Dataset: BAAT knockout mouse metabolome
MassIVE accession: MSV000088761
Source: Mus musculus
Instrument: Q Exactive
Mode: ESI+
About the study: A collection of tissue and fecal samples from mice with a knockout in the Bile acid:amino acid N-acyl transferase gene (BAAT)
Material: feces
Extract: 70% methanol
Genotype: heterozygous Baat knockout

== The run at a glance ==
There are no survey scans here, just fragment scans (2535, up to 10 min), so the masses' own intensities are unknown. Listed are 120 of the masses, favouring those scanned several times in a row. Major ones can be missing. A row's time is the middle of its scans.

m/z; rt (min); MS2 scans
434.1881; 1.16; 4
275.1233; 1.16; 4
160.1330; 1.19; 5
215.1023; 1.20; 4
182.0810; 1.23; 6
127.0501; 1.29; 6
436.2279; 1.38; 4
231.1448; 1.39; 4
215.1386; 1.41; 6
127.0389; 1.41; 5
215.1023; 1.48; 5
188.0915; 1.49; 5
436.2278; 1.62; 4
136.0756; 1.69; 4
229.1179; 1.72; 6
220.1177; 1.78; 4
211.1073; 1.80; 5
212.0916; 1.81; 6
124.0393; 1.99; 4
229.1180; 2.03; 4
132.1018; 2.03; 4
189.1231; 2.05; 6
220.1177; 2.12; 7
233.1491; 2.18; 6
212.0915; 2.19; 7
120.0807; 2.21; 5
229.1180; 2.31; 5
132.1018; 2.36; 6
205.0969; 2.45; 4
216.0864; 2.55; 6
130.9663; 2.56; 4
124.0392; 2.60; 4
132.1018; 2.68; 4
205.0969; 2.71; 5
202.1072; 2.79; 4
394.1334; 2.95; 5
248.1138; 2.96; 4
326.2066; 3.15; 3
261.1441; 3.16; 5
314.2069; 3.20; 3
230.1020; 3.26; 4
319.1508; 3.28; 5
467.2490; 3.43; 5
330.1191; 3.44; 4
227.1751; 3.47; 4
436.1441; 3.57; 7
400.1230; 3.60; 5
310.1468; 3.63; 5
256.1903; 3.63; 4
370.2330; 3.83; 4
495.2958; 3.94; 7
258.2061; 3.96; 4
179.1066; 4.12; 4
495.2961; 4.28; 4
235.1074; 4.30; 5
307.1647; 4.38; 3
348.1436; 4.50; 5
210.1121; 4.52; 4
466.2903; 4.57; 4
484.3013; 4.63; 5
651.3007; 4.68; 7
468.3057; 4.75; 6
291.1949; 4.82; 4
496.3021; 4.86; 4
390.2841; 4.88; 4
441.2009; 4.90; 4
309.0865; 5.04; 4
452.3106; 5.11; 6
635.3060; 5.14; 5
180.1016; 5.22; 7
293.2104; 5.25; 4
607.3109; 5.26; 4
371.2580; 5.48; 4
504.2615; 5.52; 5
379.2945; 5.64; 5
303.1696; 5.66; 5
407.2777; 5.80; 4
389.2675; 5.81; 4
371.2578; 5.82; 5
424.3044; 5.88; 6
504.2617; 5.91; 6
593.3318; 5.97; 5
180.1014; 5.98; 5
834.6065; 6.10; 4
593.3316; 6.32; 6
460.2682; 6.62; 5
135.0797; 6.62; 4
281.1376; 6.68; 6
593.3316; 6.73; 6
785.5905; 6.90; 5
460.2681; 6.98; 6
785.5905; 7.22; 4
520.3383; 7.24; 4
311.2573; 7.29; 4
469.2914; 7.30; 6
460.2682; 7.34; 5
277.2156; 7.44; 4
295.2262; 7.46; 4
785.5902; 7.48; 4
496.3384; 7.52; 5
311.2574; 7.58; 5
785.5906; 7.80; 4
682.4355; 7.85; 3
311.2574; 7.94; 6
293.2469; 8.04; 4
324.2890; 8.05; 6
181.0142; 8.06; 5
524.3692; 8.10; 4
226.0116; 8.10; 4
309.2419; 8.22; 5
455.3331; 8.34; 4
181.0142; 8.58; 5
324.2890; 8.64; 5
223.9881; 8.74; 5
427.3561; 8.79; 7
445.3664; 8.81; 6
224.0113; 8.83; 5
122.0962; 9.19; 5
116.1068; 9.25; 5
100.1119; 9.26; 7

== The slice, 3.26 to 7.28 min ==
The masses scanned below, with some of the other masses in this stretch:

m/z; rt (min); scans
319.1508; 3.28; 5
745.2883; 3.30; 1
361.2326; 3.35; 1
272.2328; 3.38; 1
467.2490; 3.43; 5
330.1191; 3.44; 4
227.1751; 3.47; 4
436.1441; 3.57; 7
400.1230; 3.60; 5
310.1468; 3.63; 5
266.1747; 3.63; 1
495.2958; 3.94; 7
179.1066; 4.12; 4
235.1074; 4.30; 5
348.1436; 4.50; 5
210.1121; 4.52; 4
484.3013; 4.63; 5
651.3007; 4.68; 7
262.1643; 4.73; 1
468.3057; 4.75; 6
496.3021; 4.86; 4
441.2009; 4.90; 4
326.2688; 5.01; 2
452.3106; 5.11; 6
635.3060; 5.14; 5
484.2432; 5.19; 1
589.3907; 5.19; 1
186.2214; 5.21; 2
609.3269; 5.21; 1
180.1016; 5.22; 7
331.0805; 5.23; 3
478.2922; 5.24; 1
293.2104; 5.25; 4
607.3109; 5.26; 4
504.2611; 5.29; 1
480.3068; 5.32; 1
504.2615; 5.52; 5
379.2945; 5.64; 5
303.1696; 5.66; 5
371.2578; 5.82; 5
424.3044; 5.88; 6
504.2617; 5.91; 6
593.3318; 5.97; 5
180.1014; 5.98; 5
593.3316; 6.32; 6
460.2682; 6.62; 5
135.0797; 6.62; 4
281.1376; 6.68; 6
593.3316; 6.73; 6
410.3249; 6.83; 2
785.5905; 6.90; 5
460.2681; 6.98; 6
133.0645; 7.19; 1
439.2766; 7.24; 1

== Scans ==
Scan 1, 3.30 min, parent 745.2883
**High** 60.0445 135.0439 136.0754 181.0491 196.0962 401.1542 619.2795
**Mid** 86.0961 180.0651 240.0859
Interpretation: The ion is best explained as C29H49N2O20+.
Annotated peaks: m/z 619.2795 C25H47O17+ | m/z 240.0859 C11H14NO5+ | m/z 196.0962 C10H14NO3+ | m/z 181.0491 C9H9O4+ | m/z 180.0651 C9H10NO3+ | m/z 136.0754 C8H10NO+ | m/z 135.0439 C8H7O2+ | m/z 86.0961 C5H12N+ | m/z 60.0445 C2H6NO+

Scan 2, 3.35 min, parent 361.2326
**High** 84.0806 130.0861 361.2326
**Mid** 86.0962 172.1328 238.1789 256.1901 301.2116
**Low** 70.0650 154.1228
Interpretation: Ion C17H33N2O6+, likely [M+H]+ of C17H32N2O6; structure open.
Annotated peaks: m/z 361.2326 C17H33N2O6+ precursor | m/z 301.2116 C15H29N2O4+ loss of C2H4O2 | m/z 256.1901 C14H26NO3+ | m/z 238.1789 C14H24NO2+ | m/z 172.1328 C9H18NO2+ | m/z 154.1228 C9H16NO+ | m/z 130.0861 C6H12NO2+ | m/z 86.0962 C5H12N+ | m/z 84.0806 C5H10N+ | m/z 70.0650 C4H8N+

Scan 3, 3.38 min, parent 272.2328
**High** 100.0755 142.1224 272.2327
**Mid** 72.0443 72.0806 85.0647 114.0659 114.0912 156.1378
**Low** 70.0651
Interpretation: Ion C14H30N3O2+, likely [M+H]+ of C14H29N3O2; structure open.
Candidates for C14H29N3O2 [M+H]+, with the chance of each: CCCCC(=O)NCCCCNCCCNC(C)=O (in silico) 0.16 | CCCCC(=O)NCCCNCCCCNC(C)=O (in silico) 0.05 | not listed 0.79
Annotated peaks: m/z 272.2327 C14H30N3O2+ precursor | m/z 156.1378 C9H18NO+ | m/z 142.1224 C8H16NO+ | m/z 114.0912 C6H12NO+ | m/z 114.0659 C4H8N3O+ | m/z 100.0755 C5H10NO+ | m/z 85.0647 C5H9O+ | m/z 72.0806 C4H10N+ | m/z 72.0443 C3H6NO+ | m/z 70.0651 C4H8N+

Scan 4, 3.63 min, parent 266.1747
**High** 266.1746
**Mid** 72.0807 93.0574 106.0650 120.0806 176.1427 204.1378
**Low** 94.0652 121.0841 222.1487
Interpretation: Best ion formula, uncertain: C15H24NO3+.
Annotated peaks: m/z 266.1746 C15H24NO3+ precursor | m/z 222.1487 C13H20NO2+ loss of C2H4O | m/z 204.1378 C13H18NO+ loss of C2H6O2 | m/z 176.1427 C12H18N+ loss of C3H6O3 | m/z 120.0806 C8H10N+ | m/z 106.0650 C7H8N+ | m/z 94.0652 C6H8N+ | m/z 93.0574 C6H7N+• | m/z 72.0807 C4H10N+

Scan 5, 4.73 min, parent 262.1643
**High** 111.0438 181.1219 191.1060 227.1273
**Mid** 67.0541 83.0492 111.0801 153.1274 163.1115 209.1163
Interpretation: Formula C12H20O5, ion [M+NH4]+. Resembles 4-Oxododecanedioic acid (C(CCCCC(=O)CCC(=O)O)CCC(=O)O) but not peak for peak; possibly an isomer.
Annotated peaks: m/z 227.1273 C12H19O4+ loss of H2O + NH3 | m/z 209.1163 C12H17O3+ loss of 2 H2O + NH3 | m/z 191.1060 C12H15O2+ | m/z 181.1219 C11H17O2+ | m/z 163.1115 C11H15O+ | m/z 153.1274 C10H17O+ | m/z 111.0801 C7H11O+ | m/z 111.0438 C6H7O2+ | m/z 83.0492 C5H7O+

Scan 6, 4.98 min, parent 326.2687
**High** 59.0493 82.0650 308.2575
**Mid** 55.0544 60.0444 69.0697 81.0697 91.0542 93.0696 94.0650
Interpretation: Composition C19H36NO3+; not identified further.
Annotated peaks: m/z 308.2575 C19H34NO2+ loss of H2O | m/z 94.0650 C6H8N+ | m/z 93.0696 C7H9+ | m/z 91.0542 C7H7+ | m/z 82.0650 C5H8N+ | m/z 81.0697 C6H9+ | m/z 69.0697 C5H9+ | m/z 60.0444 C2H6NO+ | m/z 59.0493 C3H7O+ | m/z 55.0544 C4H7+

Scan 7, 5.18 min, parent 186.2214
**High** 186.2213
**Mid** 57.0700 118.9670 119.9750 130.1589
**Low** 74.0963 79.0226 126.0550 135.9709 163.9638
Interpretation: Composition C12H28N+; not identified further. This scan alone may not settle the call.
Annotated peaks: m/z 186.2213 C12H28N+ precursor | m/z 130.1589 C8H20N+ loss of C4H8 | m/z 74.0963 C4H12N+ | m/z 57.0700 C4H9+

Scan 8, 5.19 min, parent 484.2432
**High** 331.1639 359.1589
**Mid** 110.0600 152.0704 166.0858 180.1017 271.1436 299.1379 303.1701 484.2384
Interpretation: Ion C26H34N3O6+, likely [M+H]+ of C26H33N3O6; structure open.
Annotated peaks: m/z 484.2384 C26H34N3O6+ precursor | m/z 359.1589 C19H23N2O5+ | m/z 331.1639 C18H23N2O4+ | m/z 303.1701 C17H23N2O3+ | m/z 299.1379 C17H19N2O3+ | m/z 271.1436 C16H19N2O2+ | m/z 180.1017 C10H14NO2+ | m/z 166.0858 C9H12NO2+ | m/z 152.0704 C8H10NO2+ | m/z 110.0600 C6H8NO+

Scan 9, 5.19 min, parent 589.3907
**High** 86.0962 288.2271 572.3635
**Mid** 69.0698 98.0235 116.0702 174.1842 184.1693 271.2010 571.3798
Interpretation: Best ion formula, uncertain: C27H53N6O8+.
Annotated peaks: m/z 572.3635 C27H50N5O8+ loss of NH3 | m/z 571.3798 C27H51N6O7+ loss of H2O | m/z 288.2271 C14H30N3O3+ | m/z 271.2010 C14H27N2O3+ | m/z 184.1693 C11H22NO+ | m/z 174.1842 C10H24NO+ | m/z 116.0702 C5H10NO2+ | m/z 98.0235 C4H4NO2+ | m/z 86.0962 C5H12N+ | m/z 69.0698 C5H9+

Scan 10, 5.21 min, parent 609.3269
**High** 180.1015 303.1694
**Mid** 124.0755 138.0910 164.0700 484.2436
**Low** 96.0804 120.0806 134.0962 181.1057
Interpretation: Ion C33H45N4O7+, likely [M+H]+ of C33H44N4O7; structure open.
Annotated peaks: m/z 484.2436 C26H34N3O6+ | m/z 303.1694 C17H23N2O3+ | m/z 180.1015 C10H14NO2+ | m/z 164.0700 C9H10NO2+ | m/z 138.0910 C8H12NO+ | m/z 124.0755 C7H10NO+ | m/z 120.0806 C8H10N+

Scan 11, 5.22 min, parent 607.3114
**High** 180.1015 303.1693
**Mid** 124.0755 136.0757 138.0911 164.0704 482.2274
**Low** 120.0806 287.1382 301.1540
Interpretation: Ion C33H43N4O7+, likely [M+H]+ of C33H42N4O7; structure open.
Annotated peaks: m/z 482.2274 C26H32N3O6+ | m/z 303.1693 C17H23N2O3+ | m/z 287.1382 C16H19N2O3+ | m/z 180.1015 C10H14NO2+ | m/z 164.0704 C9H10NO2+ | m/z 138.0911 C8H12NO+ | m/z 136.0757 C8H10NO+ | m/z 124.0755 C7H10NO+

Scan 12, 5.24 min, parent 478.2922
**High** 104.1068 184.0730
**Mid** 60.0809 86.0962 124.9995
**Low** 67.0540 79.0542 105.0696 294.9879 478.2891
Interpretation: Ion C23H45NO7P+, likely [M+H]+ of C23H44NO7P; structure open.
Annotated peaks: m/z 478.2891 C23H45NO7P+ precursor | m/z 184.0730 C5H15NO4P+ | m/z 124.9995 C2H6O4P+ | m/z 104.1068 C5H14NO+ | m/z 86.0962 C5H12N+ | m/z 60.0809 C3H10N+

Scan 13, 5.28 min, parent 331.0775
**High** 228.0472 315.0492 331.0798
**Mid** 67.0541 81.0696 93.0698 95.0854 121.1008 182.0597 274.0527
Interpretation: By mass alone: 121.1008 C9H13+, 95.0854 C7H11+, 93.0698 C7H9+, 81.0696 C6H9+, 67.0541 C5H7+.

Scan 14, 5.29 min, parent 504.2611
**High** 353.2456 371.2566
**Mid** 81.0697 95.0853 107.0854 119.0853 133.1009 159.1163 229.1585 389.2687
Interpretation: Composition C24H42NO8S+; not identified further. Much of the strong signal is not assigned to this ion.

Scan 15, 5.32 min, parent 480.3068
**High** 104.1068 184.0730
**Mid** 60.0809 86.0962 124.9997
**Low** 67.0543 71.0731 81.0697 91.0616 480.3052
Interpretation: Ion C23H47NO7P+, likely [M+H]+ of C23H46NO7P; structure open.
Annotated peaks: m/z 480.3052 C23H47NO7P+ precursor | m/z 184.0730 C5H15NO4P+ | m/z 124.9997 C2H6O4P+ | m/z 104.1068 C5H14NO+ | m/z 86.0962 C5H12N+ | m/z 60.0809 C3H10N+

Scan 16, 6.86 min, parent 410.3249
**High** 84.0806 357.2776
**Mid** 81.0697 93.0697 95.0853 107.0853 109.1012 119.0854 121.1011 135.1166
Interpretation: Composition C24H44NO4+; not identified further.
Annotated peaks: m/z 357.2776 C24H37O2+ loss of 2 H2O + NH3 | m/z 135.1166 C10H15+ | m/z 121.1011 C9H13+ | m/z 119.0854 C9H11+ | m/z 109.1012 C8H13+ | m/z 107.0853 C8H11+ | m/z 95.0853 C7H11+ | m/z 93.0697 C7H9+ | m/z 81.0697 C6H9+

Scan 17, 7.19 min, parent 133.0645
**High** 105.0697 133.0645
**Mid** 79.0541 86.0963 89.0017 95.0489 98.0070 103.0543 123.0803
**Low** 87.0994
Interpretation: C9H10O2, seen as [M+H-H2O]+. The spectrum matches 3,4-Dimethylbenzoic acid, Cc1ccc(C(=O)O)cc1C (MSI level 2).
Annotated peaks: m/z 133.0645 C9H9O+ precursor | m/z 105.0697 C8H9+ loss of CO | m/z 103.0543 C8H7+ loss of CH2O | m/z 95.0489 C6H7O+ loss of C3H2 | m/z 79.0541 C6H7+ loss of C3H2O

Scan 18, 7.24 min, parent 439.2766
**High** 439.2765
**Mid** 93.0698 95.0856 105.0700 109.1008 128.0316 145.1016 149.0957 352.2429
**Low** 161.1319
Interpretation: Ion C21H40N2NaO6+, likely [M+Na]+ of C21H40N2O6; structure open. Class: Carboxylic acids and derivatives. This ion alone may not settle the call.
Annotated peaks: m/z 439.2765 C21H40N2NaO6+ precursor | m/z 161.1319 C12H17+ | m/z 149.0957 C10H13O+ | m/z 145.1016 C11H13+ | m/z 128.0316 C3H7NNaO3+ | m/z 109.1008 C8H13+ | m/z 105.0700 C8H9+ | m/z 95.0856 C7H11+ | m/z 93.0698 C7H9+

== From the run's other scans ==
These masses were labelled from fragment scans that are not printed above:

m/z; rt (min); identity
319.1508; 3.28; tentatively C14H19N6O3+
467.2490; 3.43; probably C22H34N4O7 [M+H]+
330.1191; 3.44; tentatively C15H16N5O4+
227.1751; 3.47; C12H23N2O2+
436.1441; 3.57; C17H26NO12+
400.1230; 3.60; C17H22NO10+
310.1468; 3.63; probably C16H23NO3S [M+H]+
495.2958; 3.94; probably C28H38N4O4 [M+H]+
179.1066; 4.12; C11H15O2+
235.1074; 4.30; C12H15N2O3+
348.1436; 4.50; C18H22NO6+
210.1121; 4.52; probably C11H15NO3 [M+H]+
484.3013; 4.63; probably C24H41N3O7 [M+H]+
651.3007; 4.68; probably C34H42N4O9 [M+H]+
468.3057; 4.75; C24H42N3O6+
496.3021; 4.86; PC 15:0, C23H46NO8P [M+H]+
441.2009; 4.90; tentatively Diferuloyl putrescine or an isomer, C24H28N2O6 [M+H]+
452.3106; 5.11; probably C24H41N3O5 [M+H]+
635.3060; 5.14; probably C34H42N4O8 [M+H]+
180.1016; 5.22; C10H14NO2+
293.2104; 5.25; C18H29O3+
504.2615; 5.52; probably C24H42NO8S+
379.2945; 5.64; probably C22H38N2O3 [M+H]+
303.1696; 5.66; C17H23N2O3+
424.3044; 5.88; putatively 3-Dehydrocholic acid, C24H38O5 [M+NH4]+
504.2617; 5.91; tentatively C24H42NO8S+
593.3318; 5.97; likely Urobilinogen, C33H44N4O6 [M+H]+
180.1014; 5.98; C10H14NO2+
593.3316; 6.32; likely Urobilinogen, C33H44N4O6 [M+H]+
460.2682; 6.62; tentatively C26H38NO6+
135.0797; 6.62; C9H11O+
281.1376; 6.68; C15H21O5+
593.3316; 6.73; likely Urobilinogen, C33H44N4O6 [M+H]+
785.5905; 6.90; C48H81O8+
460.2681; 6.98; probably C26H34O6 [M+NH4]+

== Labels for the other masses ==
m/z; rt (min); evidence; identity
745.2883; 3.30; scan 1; C29H49N2O20+
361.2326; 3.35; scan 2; probably C17H32N2O6 [M+H]+
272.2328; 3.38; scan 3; probably C14H29N3O2 [M+H]+
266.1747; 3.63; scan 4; tentatively C15H24NO3+
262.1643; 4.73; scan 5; tentatively 4-Oxododecanedioic acid or an isomer, C12H20O5 [M+NH4]+
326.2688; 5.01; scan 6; C19H36NO3+
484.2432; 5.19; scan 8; probably C26H33N3O6 [M+H]+
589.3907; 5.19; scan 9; tentatively C27H53N6O8+
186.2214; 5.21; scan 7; probably C12H28N+
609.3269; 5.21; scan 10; probably C33H44N4O7 [M+H]+
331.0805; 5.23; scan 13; not assigned
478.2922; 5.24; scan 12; probably C23H44NO7P [M+H]+
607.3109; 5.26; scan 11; probably C33H42N4O7 [M+H]+
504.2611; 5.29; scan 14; probably C24H42NO8S+ (the spectrum may be mixed)
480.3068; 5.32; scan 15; probably C23H46NO7P [M+H]+
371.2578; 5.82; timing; probably [M+H-2H2O]+ of the molecule that gives 424.3044 (putatively 3-Dehydrocholic acid)
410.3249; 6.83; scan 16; C24H44NO4+
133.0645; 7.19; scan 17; putatively 3,4-Dimethylbenzoic acid, C9H10O2 [M+H-H2O]+
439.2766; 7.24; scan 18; probably C21H40N2O6 [M+Na]+

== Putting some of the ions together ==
- At 5.88 min, 2 masses probably come from one molecule, putatively 3-Dehydrocholic acid (C24H38O5): 424.3044 [M+NH4]+ and 371.2578 [M+H-2H2O]+.